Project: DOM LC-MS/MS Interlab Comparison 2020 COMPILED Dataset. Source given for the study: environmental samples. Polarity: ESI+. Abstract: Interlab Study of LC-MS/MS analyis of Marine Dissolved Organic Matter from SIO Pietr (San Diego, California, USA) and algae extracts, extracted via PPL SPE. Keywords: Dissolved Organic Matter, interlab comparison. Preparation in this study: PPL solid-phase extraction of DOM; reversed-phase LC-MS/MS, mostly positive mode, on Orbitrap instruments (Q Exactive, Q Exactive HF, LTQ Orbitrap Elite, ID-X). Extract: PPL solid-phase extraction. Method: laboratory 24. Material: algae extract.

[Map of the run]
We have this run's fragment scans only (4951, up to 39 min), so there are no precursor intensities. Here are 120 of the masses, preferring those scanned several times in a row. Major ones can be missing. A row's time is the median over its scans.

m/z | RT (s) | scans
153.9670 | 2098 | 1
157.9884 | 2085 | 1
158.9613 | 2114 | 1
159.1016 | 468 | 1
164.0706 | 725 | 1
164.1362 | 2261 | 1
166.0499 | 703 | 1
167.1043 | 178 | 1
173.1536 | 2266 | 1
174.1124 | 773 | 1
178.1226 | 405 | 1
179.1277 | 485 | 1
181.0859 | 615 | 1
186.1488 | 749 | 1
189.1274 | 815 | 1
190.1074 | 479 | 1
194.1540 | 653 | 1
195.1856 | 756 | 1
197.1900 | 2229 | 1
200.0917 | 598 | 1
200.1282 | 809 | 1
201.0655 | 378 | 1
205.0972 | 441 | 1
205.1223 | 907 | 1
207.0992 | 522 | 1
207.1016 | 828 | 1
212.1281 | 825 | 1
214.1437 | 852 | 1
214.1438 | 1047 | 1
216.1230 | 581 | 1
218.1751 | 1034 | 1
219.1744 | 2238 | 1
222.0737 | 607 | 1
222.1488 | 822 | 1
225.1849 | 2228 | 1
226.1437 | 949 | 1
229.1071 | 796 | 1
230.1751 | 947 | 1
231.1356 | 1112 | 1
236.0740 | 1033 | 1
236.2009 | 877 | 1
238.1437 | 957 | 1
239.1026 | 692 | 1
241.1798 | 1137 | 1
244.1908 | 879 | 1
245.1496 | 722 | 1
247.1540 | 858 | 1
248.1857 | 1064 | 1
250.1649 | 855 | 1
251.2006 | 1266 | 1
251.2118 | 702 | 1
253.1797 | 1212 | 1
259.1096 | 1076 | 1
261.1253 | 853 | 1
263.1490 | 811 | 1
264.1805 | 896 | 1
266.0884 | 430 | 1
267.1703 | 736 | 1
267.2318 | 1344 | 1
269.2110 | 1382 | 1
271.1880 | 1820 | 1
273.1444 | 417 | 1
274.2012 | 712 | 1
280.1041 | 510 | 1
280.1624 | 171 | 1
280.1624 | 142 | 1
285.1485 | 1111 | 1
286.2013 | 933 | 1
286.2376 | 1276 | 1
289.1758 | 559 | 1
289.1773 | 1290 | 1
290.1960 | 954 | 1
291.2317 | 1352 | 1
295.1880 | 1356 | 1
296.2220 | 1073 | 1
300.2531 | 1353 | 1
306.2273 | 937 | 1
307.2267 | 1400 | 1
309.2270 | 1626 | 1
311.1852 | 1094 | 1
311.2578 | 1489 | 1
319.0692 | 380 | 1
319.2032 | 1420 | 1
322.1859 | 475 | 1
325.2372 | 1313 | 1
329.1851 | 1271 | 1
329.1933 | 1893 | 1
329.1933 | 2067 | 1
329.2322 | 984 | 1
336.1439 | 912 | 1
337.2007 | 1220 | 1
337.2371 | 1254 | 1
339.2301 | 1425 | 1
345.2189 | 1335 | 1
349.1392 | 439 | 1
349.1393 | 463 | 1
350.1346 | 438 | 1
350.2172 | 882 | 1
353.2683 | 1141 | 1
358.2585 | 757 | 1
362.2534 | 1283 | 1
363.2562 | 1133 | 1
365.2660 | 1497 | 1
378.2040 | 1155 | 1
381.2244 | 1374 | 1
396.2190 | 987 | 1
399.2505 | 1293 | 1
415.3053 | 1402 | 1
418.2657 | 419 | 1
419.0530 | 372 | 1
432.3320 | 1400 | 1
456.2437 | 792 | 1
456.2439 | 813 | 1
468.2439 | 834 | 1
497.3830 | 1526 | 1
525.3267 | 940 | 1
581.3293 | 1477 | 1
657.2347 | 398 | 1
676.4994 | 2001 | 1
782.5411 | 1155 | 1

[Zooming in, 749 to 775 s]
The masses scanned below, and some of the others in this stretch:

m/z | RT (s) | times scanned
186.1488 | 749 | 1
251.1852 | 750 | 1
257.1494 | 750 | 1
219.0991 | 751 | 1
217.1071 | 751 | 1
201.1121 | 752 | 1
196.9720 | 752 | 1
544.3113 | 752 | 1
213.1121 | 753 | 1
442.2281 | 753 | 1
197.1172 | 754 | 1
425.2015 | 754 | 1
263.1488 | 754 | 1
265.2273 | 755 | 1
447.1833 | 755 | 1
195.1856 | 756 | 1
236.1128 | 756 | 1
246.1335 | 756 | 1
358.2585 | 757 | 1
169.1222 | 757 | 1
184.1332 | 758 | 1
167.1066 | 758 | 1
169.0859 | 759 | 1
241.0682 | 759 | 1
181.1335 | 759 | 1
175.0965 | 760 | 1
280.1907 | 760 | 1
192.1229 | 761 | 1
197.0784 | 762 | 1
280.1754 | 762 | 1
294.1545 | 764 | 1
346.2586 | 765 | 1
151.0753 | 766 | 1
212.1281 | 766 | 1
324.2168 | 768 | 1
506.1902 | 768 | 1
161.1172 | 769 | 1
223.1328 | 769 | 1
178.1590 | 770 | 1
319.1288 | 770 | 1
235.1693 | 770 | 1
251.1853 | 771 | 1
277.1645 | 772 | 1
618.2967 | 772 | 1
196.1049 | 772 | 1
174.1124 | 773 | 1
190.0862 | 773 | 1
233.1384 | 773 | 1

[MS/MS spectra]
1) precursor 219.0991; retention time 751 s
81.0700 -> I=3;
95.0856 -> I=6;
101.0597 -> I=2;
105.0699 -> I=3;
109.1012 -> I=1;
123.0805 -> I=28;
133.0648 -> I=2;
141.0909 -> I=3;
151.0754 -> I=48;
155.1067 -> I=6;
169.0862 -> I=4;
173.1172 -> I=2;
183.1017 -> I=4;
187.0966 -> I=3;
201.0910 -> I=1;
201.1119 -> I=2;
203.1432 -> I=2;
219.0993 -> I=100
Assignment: Likely formula C11H16O3 ([M+Na]+, ion C11H16NaO3+). Another ion of the same compound would help confirm this.
Peak assignments:
81.0700 C6H9+
95.0856 C7H11+
101.0597 C5H9O2+
105.0699 C8H9+
123.0805 C8H11O+ (loss of C3H5NaO2)
133.0648 C9H9O+
141.0909 C8H13O2+ (loss of C3H3NaO)
151.0754 C9H11O2+ (loss of C2H5NaO)
155.1067 C9H15O2+ (loss of C2HNaO)
169.0862 C9H13O3+ (loss of C2H3Na)
183.1017 C10H15O3+ (loss of CHNa)
219.0993 C11H16NaO3+ (precursor)

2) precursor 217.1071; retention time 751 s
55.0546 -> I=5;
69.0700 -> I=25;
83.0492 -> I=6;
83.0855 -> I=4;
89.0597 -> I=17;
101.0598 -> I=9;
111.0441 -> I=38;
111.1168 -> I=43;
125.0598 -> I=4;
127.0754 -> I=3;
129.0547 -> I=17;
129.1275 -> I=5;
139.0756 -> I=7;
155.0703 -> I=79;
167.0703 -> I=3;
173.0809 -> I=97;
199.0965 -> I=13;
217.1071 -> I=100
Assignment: Best ion formula, uncertain: C10H17O5+.
Peak assignments:
55.0546 C4H7+
69.0700 C5H9+
83.0492 C5H7O+
89.0597 C4H9O2+
101.0598 C5H9O2+
111.0441 C6H7O2+
111.1168 C8H15+
125.0598 C7H9O2+ (loss of C3H8O3)
129.0547 C6H9O3+ (loss of C4H8O2)
129.1275 C8H17O+ (loss of C2O4)
139.0756 C8H11O2+ (loss of C2H6O3)
155.0703 C8H11O3+ (loss of C2H6O2)
173.0809 C8H13O4+ (loss of C2H4O)
199.0965 C10H15O4+ (loss of H2O)
217.1071 C10H17O5+ (precursor)

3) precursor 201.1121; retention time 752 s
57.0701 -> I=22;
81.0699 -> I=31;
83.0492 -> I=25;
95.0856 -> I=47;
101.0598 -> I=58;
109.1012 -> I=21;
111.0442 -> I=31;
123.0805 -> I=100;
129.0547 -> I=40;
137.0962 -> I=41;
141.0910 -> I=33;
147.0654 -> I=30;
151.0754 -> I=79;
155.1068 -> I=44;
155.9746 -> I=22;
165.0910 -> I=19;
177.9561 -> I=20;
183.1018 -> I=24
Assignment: The ion is C10H17O4+.
Peak assignments:
57.0701 C4H9+
81.0699 C6H9+
83.0492 C5H7O+
95.0856 C7H11+
101.0598 C5H9O2+
109.1012 C8H13+ (loss of C2H4O4)
111.0442 C6H7O2+ (loss of C4H10O2)
123.0805 C8H11O+ (loss of C2H6O3)
129.0547 C6H9O3+ (loss of C4H8O)
137.0962 C9H13O+ (loss of CH2O2 + H2O)
141.0910 C8H13O2+ (loss of C2H4O2)
147.0654 C6H11O4+ (loss of C4H6)
151.0754 C9H11O2+
155.1068 C9H15O2+ (loss of CH2O2)
165.0910 C10H13O2+ (loss of 2 H2O)
183.1018 C10H15O3+ (loss of H2O)

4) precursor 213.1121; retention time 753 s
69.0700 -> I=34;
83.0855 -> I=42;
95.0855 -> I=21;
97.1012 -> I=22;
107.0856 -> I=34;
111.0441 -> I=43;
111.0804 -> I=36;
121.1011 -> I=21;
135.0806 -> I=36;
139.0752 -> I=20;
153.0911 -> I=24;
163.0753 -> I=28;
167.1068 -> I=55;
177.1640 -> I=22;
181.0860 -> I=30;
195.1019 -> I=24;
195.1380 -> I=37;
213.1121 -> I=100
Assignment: The ion is C11H17O4+.
Peak assignments:
69.0700 C5H9+
83.0855 C6H11+
95.0855 C7H11+
97.1012 C7H13+
107.0856 C8H11+
111.0441 C6H7O2+
111.0804 C7H11O+
135.0806 C9H11O+ (loss of C2H6O3)
139.0752 C8H11O2+ (loss of C3H6O2)
153.0911 C9H13O2+ (loss of C2H4O2)
163.0753 C10H11O2+
167.1068 C10H15O2+ (loss of CH2O2)
181.0860 C10H13O3+ (loss of CH4O)
195.1019 C11H15O3+ (loss of H2O)
213.1121 C11H17O4+ (precursor)

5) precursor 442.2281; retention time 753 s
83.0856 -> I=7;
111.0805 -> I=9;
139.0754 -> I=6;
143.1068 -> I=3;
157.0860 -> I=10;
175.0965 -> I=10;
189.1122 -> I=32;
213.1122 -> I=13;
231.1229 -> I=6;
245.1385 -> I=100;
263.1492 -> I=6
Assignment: Likely formula C18H32O11 ([M+NH4]+, ion C18H36NO11+).
Peak assignments:
83.0856 C6H11+
111.0805 C7H11O+
139.0754 C8H11O2+
157.0860 C8H13O3+
175.0965 C8H15O4+
189.1122 C9H17O4+
213.1122 C11H17O4+
231.1229 C11H19O5+
245.1385 C12H21O5+
263.1492 C12H23O6+

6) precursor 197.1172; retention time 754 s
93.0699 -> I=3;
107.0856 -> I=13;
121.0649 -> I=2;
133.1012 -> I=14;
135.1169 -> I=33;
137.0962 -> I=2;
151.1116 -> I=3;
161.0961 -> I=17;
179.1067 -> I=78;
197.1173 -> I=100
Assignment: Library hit: Loliolide; C11H16O3; [M+H]+; CC1(C)CC(O)CC2(C)OC(=O)C=C12. Compound class: Organoheterocyclic compounds / Benzofurans.
Peak assignments:
93.0699 C7H9+
107.0856 C8H11+ (loss of C3H6O3)
121.0649 C8H9O+ (loss of C3H8O2)
133.1012 C10H13+ (loss of CH2O2 + H2O)
135.1169 C10H15+ (loss of CH2O3)
137.0962 C9H13O+ (loss of C2H4O2)
151.1116 C10H15O+ (loss of CH2O2)
161.0961 C11H13O+ (loss of 2 H2O)
179.1067 C11H15O2+ (loss of H2O)
197.1173 C11H17O3+ (precursor)

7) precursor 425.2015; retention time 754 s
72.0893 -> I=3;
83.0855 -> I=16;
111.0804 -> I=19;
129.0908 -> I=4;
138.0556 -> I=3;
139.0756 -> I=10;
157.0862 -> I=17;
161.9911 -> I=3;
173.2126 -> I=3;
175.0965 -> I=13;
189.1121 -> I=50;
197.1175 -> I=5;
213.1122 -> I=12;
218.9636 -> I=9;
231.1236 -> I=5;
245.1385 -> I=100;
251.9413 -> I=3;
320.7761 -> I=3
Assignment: Comes out with scan 5, and together they fit one molecule, C18H32O11, as [M+NH4]+ there and [M+H]+ here. Tentatively the lipid MGMG 9:1;O2 (C18H32O11, [M+H]+).
Peak assignments:
83.0855 C6H11+
111.0804 C7H11O+
139.0756 C8H11O2+
157.0862 C8H13O3+
175.0965 C8H15O4+
189.1121 C9H17O4+
197.1175 C11H17O3+
213.1122 C11H17O4+
231.1236 C11H19O5+
245.1385 C12H21O5+

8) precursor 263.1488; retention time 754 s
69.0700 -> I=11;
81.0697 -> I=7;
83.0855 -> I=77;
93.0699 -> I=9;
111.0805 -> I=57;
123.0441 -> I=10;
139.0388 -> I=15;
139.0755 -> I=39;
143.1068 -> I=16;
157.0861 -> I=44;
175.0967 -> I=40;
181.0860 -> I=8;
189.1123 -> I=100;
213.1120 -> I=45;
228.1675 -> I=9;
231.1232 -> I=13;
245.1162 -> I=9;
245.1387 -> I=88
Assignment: Likely formula C12H22O6 ([M+H]+, ion C12H23O6+).
Peak assignments:
69.0700 C5H9+
81.0697 C6H9+
83.0855 C6H11+
93.0699 C7H9+
111.0805 C7H11O+
123.0441 C7H7O2+
139.0388 C7H7O3+
139.0755 C8H11O2+
143.1068 C8H15O2+
157.0861 C8H13O3+
175.0967 C8H15O4+ (loss of C4H8O2)
181.0860 C10H13O3+
189.1123 C9H17O4+ (loss of C3H6O2)
213.1120 C11H17O4+
231.1232 C11H19O5+ (loss of CH4O)
245.1387 C12H21O5+ (loss of H2O)

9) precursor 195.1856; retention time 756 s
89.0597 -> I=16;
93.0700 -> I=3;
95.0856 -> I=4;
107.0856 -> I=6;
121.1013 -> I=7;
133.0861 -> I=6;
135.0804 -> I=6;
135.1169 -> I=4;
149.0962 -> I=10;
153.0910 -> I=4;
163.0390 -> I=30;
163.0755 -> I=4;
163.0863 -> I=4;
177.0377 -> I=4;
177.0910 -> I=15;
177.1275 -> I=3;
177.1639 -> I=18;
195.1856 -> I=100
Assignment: Low-mass fragments fit 135.1169 C10H15+, 107.0856 C8H11+, 95.0856 C7H11+, 93.0700 C7H9+.

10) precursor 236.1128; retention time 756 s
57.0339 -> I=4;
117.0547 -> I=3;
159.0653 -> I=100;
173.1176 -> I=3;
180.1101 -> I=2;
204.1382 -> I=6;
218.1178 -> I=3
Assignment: [M+NH4]+ of C9H14O6, probably triacetin, CC(=O)OCC(COC(C)=O)OC(C)=O.
Candidates for C9H14O6 [M+NH4]+, with the chance of each:
triacetin, CC(=O)OCC(COC(C)=O)OC(C)=O, p=0.85
not listed, p=0.15
Peak assignments:
159.0653 C7H11O4+ (loss of C2H7NO2)

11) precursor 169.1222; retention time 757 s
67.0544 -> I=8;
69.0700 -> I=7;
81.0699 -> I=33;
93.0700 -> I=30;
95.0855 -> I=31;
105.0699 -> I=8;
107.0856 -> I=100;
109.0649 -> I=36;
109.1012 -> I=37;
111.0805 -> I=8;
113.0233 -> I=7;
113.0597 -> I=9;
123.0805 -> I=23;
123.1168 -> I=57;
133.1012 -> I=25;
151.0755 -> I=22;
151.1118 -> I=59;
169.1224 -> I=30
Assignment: The ion is C10H17O2+.
Peak assignments:
67.0544 C5H7+
69.0700 C5H9+
81.0699 C6H9+ (loss of C4H8O2)
93.0700 C7H9+ (loss of C3H8O2)
95.0855 C7H11+ (loss of C3H6O2)
105.0699 C8H9+
107.0856 C8H11+ (loss of C2H6O2)
109.0649 C7H9O+ (loss of C3H8O)
109.1012 C8H13+ (loss of C2H4O2)
111.0805 C7H11O+ (loss of C3H6O)
113.0597 C6H9O2+ (loss of C4H8)
123.0805 C8H11O+ (loss of C2H6O)
123.1168 C9H15+ (loss of CH2O2)
133.1012 C10H13+ (loss of 2 H2O)
151.1118 C10H15O+ (loss of H2O)
169.1224 C10H17O2+ (precursor)

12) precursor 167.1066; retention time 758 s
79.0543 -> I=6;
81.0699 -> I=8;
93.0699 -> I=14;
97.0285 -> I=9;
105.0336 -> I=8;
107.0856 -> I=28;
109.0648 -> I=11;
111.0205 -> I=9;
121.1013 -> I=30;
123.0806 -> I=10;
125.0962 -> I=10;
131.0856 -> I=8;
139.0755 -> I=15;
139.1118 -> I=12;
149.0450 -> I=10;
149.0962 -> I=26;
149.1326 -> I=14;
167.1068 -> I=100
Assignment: The ion is C10H15O2+.
Peak assignments:
79.0543 C6H7+ (loss of C4H8O2)
81.0699 C6H9+ (loss of C4H6O2)
93.0699 C7H9+ (loss of C3H6O2)
97.0285 C5H5O2+ (loss of C5H10)
105.0336 C7H5O+
107.0856 C8H11+ (loss of C2H4O2)
109.0648 C7H9O+ (loss of C3H6O)
123.0806 C8H11O+ (loss of C2H4O)
125.0962 C8H13O+ (loss of C2H2O)
131.0856 C10H11+ (loss of 2 H2O)
139.0755 C8H11O2+ (loss of C2H4)
139.1118 C9H15O+ (loss of CO)
149.0962 C10H13O+ (loss of H2O)
167.1068 C10H15O2+ (precursor)

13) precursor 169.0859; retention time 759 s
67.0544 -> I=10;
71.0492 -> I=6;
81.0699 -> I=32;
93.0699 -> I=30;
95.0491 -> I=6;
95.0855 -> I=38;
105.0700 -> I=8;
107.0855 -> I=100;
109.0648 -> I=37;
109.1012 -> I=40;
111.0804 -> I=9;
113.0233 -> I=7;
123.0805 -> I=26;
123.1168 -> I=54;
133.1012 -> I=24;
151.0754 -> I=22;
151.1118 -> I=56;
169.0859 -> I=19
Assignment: The ion is C9H13O3+. May be an in-source fragment.
Peak assignments:
67.0544 C5H7+
71.0492 C4H7O+ (loss of C5H6O2)
81.0699 C6H9+ (loss of C3H4O3)
93.0699 C7H9+ (loss of C2H4O3)
95.0491 C6H7O+ (loss of C3H6O2)
95.0855 C7H11+ (loss of C2H2O3)
105.0700 C8H9+ (loss of CH2O2 + H2O)
107.0855 C8H11+ (loss of CH2O3)
109.0648 C7H9O+ (loss of C2H4O2)
111.0804 C7H11O+ (loss of C2H2O2)
113.0233 C5H5O3+ (loss of C4H8)
123.0805 C8H11O+ (loss of CH2O2)
151.0754 C9H11O2+ (loss of H2O)
169.0859 C9H13O3+ (precursor)

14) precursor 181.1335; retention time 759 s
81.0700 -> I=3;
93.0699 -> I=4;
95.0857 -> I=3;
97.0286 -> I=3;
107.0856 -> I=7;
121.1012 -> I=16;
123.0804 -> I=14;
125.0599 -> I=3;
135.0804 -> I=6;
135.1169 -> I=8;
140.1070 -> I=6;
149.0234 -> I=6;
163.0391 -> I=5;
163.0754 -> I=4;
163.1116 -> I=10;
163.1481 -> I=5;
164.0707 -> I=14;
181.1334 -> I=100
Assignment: Best ion formula, uncertain: C10H17N2O+.
Peak assignments:
81.0700 C6H9+
93.0699 C7H9+ (loss of C3H8N2O)
95.0857 C7H11+ (loss of C3H6N2O)
107.0856 C8H11+ (loss of C2H6N2O)
123.0804 C8H11O+ (loss of C2H6N2)
135.0804 C9H11O+ (loss of CH6N2)
140.1070 C8H14NO+ (loss of C2H3N)
181.1334 C10H17N2O+ (precursor)

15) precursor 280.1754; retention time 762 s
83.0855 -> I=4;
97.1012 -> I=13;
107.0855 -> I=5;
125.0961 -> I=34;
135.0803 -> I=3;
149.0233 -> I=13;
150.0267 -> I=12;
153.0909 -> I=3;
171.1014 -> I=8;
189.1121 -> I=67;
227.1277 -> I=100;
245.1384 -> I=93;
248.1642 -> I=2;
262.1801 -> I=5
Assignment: Likely formula C12H22O6 ([M+NH4]+, ion C12H26NO6+).
Peak assignments:
97.1012 C7H13+
107.0855 C8H11+
125.0961 C8H13O+
171.1014 C9H15O3+
189.1121 C9H17O4+ (loss of C3H9NO2)
227.1277 C12H19O4+ (loss of 2 H2O + NH3)
245.1384 C12H21O5+ (loss of H2O + NH3)

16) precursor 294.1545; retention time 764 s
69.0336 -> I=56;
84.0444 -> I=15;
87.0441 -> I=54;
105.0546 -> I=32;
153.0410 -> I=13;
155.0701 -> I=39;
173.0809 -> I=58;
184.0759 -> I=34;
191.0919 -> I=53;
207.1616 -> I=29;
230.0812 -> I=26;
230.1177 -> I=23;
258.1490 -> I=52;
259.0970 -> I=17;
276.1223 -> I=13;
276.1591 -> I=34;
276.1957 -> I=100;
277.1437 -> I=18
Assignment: Low-mass fragments fit 173.0809 C8H13O4+, 105.0546 C4H9O3+, 87.0441 C4H7O2+, 84.0444 C4H6NO+, 69.0336 C4H5O+.

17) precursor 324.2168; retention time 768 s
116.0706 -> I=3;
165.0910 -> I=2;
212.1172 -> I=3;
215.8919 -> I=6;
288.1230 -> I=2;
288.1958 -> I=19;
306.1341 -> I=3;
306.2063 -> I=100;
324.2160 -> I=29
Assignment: Likely formula C18H29NO4 ([M+H]+, ion C18H30NO4+).
Candidates for C18H29NO4 [M+H]+, with the chance of each:
CCCCCC(O)C=CCN(C)CC(O)c1ccc(O)c(O)c1, p=0.12
not listed, p=0.88
Peak assignments:
288.1958 C18H26NO2+ (loss of 2 H2O)
306.2063 C18H28NO3+ (loss of H2O)
324.2160 C18H30NO4+ (precursor)

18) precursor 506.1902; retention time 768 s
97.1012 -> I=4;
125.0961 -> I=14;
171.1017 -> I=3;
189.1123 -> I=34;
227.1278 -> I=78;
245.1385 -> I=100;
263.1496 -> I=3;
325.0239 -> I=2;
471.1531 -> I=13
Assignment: Tentatively the lipid SQMG 9:1;O2 (C18H32O13S, [M+NH4]+).
Peak assignments:
97.1012 C7H13+
125.0961 C8H13O+
189.1123 C9H17O4+
227.1278 C12H19O4+
245.1385 C12H21O5+
471.1531 C18H31O12S+ (loss of H2O + NH3)

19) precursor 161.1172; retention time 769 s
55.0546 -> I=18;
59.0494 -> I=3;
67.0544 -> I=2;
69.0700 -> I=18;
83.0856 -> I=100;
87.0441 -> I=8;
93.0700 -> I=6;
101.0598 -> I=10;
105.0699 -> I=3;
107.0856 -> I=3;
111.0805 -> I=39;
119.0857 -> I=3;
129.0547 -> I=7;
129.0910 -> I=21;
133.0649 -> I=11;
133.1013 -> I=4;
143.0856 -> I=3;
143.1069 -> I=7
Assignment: Level 3: related to the [M+H-H2O]+ ion of Suberic acid, O=C(O)CCCCCCC(=O)O, with +H4 (+4.0313 Da). 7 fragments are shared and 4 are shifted. Ion formula C8H17O3+. The scaffold is a hypothesis.
Peak assignments:
55.0546 C4H7+
59.0494 C3H7O+
67.0544 C5H7+
69.0700 C5H9+ (loss of C3H8O3)
83.0856 C6H11+ (loss of C2H6O3)
93.0700 C7H9+
111.0805 C7H11O+
143.1069 C8H15O2+ (loss of H2O)

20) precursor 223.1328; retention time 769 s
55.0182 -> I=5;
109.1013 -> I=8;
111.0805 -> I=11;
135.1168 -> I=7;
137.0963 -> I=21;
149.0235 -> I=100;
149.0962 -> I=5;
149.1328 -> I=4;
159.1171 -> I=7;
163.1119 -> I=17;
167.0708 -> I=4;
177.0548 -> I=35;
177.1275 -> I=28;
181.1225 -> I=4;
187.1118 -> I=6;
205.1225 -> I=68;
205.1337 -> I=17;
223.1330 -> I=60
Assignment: Likely formula C13H18O3 ([M+H]+, ion C13H19O3+).

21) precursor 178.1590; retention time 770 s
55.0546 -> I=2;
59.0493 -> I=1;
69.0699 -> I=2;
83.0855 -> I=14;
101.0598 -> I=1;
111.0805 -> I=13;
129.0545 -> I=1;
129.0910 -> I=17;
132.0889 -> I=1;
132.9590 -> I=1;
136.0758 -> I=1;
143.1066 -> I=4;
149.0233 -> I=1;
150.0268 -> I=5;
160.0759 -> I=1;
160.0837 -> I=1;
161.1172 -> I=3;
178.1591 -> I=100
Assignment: Low-mass fragments fit 83.0855 C6H11+, 69.0699 C5H9+, 55.0546 C4H7+.

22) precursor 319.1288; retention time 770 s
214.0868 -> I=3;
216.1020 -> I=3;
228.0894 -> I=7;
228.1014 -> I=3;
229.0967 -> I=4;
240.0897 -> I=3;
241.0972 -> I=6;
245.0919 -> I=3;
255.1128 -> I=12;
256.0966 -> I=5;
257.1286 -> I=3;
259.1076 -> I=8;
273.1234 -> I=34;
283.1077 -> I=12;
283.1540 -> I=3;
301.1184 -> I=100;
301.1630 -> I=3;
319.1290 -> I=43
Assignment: Likely formula C16H18N2O5 ([M+H]+, ion C16H19N2O5+).
Peak assignments:
241.0972 C14H13N2O2+ (loss of C2H6O3)
255.1128 C15H15N2O2+ (loss of CH2O2 + H2O)
256.0966 C15H14NO3+ (loss of CH5NO2)
259.1076 C14H15N2O3+ (loss of C2H4O2)
273.1234 C15H17N2O3+ (loss of CH2O2)
283.1077 C16H15N2O3+ (loss of 2 H2O)
301.1184 C16H17N2O4+ (loss of H2O)
319.1290 C16H19N2O5+ (precursor)

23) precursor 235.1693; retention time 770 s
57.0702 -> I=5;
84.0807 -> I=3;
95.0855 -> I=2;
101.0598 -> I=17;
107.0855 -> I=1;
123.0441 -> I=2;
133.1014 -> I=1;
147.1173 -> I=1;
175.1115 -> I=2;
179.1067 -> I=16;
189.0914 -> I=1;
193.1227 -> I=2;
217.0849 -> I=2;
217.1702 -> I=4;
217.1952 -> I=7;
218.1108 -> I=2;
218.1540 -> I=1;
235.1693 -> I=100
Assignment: Precursor loses C4H8 to 179.1067. Low-mass fragments fit 147.1173 C11H15+, 133.1014 C10H13+, 123.0441 C7H7O2+, 107.0855 C8H11+, 101.0598 C5H9O2+, 95.0855 C7H11+, 84.0807 C5H10N+, 57.0702 C4H9+.

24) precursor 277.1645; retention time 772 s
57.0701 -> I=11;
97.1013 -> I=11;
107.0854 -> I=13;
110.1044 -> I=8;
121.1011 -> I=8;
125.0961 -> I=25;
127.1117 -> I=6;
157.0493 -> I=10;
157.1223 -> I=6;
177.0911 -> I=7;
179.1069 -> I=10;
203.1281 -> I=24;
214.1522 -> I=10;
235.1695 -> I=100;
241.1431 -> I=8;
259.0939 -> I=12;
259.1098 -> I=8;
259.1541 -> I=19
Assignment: The ion is C13H25O6+. Another ion of the same compound would help confirm this.

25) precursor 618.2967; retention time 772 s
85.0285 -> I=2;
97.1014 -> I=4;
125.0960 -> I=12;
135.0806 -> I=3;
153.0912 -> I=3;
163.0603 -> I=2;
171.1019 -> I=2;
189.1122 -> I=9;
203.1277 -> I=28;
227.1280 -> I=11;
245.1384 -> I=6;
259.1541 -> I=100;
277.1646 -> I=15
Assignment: Likely formula C25H44O16 ([M+NH4]+, ion C25H48NO16+).
Peak assignments:
97.1014 C7H13+
125.0960 C8H13O+
189.1122 C9H17O4+
203.1277 C10H19O4+
227.1280 C12H19O4+
245.1384 C12H21O5+
259.1541 C13H23O5+
277.1646 C13H25O6+

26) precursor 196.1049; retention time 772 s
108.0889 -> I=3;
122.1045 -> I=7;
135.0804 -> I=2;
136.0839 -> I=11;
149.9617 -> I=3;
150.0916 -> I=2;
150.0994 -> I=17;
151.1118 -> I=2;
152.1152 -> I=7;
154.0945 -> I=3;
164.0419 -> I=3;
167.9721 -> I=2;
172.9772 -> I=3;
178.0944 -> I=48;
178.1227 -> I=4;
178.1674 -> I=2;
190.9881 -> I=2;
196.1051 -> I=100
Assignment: The ion is C11H15O3+. What was isolated is the M+1 isotope of that ion.

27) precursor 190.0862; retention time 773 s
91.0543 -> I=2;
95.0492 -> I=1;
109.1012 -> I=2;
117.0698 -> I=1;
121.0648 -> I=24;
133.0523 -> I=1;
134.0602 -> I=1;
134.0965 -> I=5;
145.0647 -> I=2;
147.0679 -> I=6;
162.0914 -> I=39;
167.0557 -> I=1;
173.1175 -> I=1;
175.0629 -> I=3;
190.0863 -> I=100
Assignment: The ion is C11H12NO2+.
Peak assignments:
91.0543 C7H7+ (loss of C4H5NO2)
121.0648 C8H9O+ (loss of C3H3NO)
134.0965 C9H12N+ (loss of C2O2)
145.0647 C10H9O+ (loss of CH3NO)
147.0679 C9H9NO+•
162.0914 C10H12NO+ (loss of CO)
190.0863 C11H12NO2+ (precursor)

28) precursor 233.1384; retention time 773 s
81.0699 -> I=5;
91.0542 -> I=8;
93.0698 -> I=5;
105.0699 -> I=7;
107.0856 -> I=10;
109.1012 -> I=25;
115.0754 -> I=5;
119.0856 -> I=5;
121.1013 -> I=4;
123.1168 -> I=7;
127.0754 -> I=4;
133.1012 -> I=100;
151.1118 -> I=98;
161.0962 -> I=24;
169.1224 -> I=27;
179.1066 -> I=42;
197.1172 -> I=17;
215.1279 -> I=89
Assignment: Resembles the [M+H]+ spectrum of Hydroxysebacic acid (O=C(O)CCCCCCC(O)CC(=O)O, m/z 219.1227); the precursor differs by +CH2. 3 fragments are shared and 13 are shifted. Ion C11H21O5+, neutral C11H20O5. Suggests one more CH2 (methylated form or homolog). The link is tentative.
Peak assignments:
81.0699 C6H9+
91.0542 C7H7+
93.0698 C7H9+
105.0699 C8H9+
107.0856 C8H11+
109.1012 C8H13+
119.0856 C9H11+
123.1168 C9H15+
133.1012 C10H13+
151.1118 C10H15O+
161.0962 C11H13O+
169.1224 C10H17O2+ (loss of CH2O2 + H2O)
179.1066 C11H15O2+ (loss of 3 H2O)
197.1172 C11H17O3+ (loss of 2 H2O)
215.1279 C11H19O4+ (loss of H2O)

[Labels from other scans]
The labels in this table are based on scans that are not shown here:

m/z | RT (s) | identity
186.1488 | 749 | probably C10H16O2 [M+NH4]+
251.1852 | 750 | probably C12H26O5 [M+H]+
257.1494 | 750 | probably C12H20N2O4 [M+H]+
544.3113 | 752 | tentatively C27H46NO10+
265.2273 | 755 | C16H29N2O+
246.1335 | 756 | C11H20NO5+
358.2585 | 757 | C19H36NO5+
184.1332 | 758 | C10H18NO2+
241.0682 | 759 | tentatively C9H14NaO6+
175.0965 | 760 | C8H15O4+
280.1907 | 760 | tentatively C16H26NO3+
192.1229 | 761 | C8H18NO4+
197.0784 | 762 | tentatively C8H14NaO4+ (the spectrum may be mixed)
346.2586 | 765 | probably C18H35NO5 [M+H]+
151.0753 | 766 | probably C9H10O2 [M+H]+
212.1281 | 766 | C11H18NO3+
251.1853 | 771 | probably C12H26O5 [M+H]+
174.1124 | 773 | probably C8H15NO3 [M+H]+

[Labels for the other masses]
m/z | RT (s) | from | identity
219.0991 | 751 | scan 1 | probably C11H16O3 [M+Na]+
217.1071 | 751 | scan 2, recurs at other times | tentatively C10H17O5+ (perhaps background, or a peak's tail)
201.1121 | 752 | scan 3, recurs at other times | C10H17O4+ (perhaps background, or a peak's tail)
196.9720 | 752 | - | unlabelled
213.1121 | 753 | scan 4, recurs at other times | C11H17O4+ (perhaps background, or a peak's tail)
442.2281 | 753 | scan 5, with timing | probably [M+NH4]+ of the molecule that gives 425.2015 (tentatively MGMG 9:1;O2)
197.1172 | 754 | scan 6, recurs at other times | putatively Loliolide, C11H16O3 [M+H]+ (perhaps background, or a peak's tail)
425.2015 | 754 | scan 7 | tentatively MGMG 9:1;O2, C18H32O11 [M+H]+
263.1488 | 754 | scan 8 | probably C12H22O6 [M+H]+
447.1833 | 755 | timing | probably [M+Na]+ of the molecule that gives 425.2015 (tentatively MGMG 9:1;O2)
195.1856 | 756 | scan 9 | unlabelled
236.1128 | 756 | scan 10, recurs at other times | likely triacetin, C9H14O6 [M+NH4]+ (perhaps background, or a peak's tail)
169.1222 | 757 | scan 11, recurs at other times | C10H17O2+ (perhaps background, or a peak's tail)
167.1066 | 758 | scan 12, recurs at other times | C10H15O2+ (perhaps background, or a peak's tail)
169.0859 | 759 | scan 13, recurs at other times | C9H13O3+ (perhaps background, or a peak's tail)
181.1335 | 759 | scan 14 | tentatively C10H17N2O+
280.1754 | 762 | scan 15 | probably C12H22O6 [M+NH4]+
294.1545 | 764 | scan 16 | unlabelled
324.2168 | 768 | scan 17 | probably C18H29NO4 [M+H]+
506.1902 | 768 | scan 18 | tentatively SQMG 9:1;O2, C18H32O13S [M+NH4]+
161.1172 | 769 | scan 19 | C8H17O3+
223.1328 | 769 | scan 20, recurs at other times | probably C13H18O3 [M+H]+ (perhaps background, or a peak's tail)
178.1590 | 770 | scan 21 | unlabelled
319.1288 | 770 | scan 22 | probably C16H18N2O5 [M+H]+
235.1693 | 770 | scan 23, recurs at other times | unlabelled (perhaps background, or a peak's tail)
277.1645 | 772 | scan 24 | probably C13H25O6+
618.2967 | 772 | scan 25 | probably C25H44O16 [M+NH4]+
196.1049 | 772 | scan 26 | perhaps an isotope peak of C11H15O3+
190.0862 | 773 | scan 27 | C11H12NO2+
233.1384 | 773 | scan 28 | probably C11H20O5 [M+H]+

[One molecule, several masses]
- At 754 s, 3 masses probably come from one molecule, tentatively MGMG 9:1;O2 (C18H32O11): 425.2015 [M+H]+, 447.1833 [M+Na]+ and 442.2281 [M+NH4]+.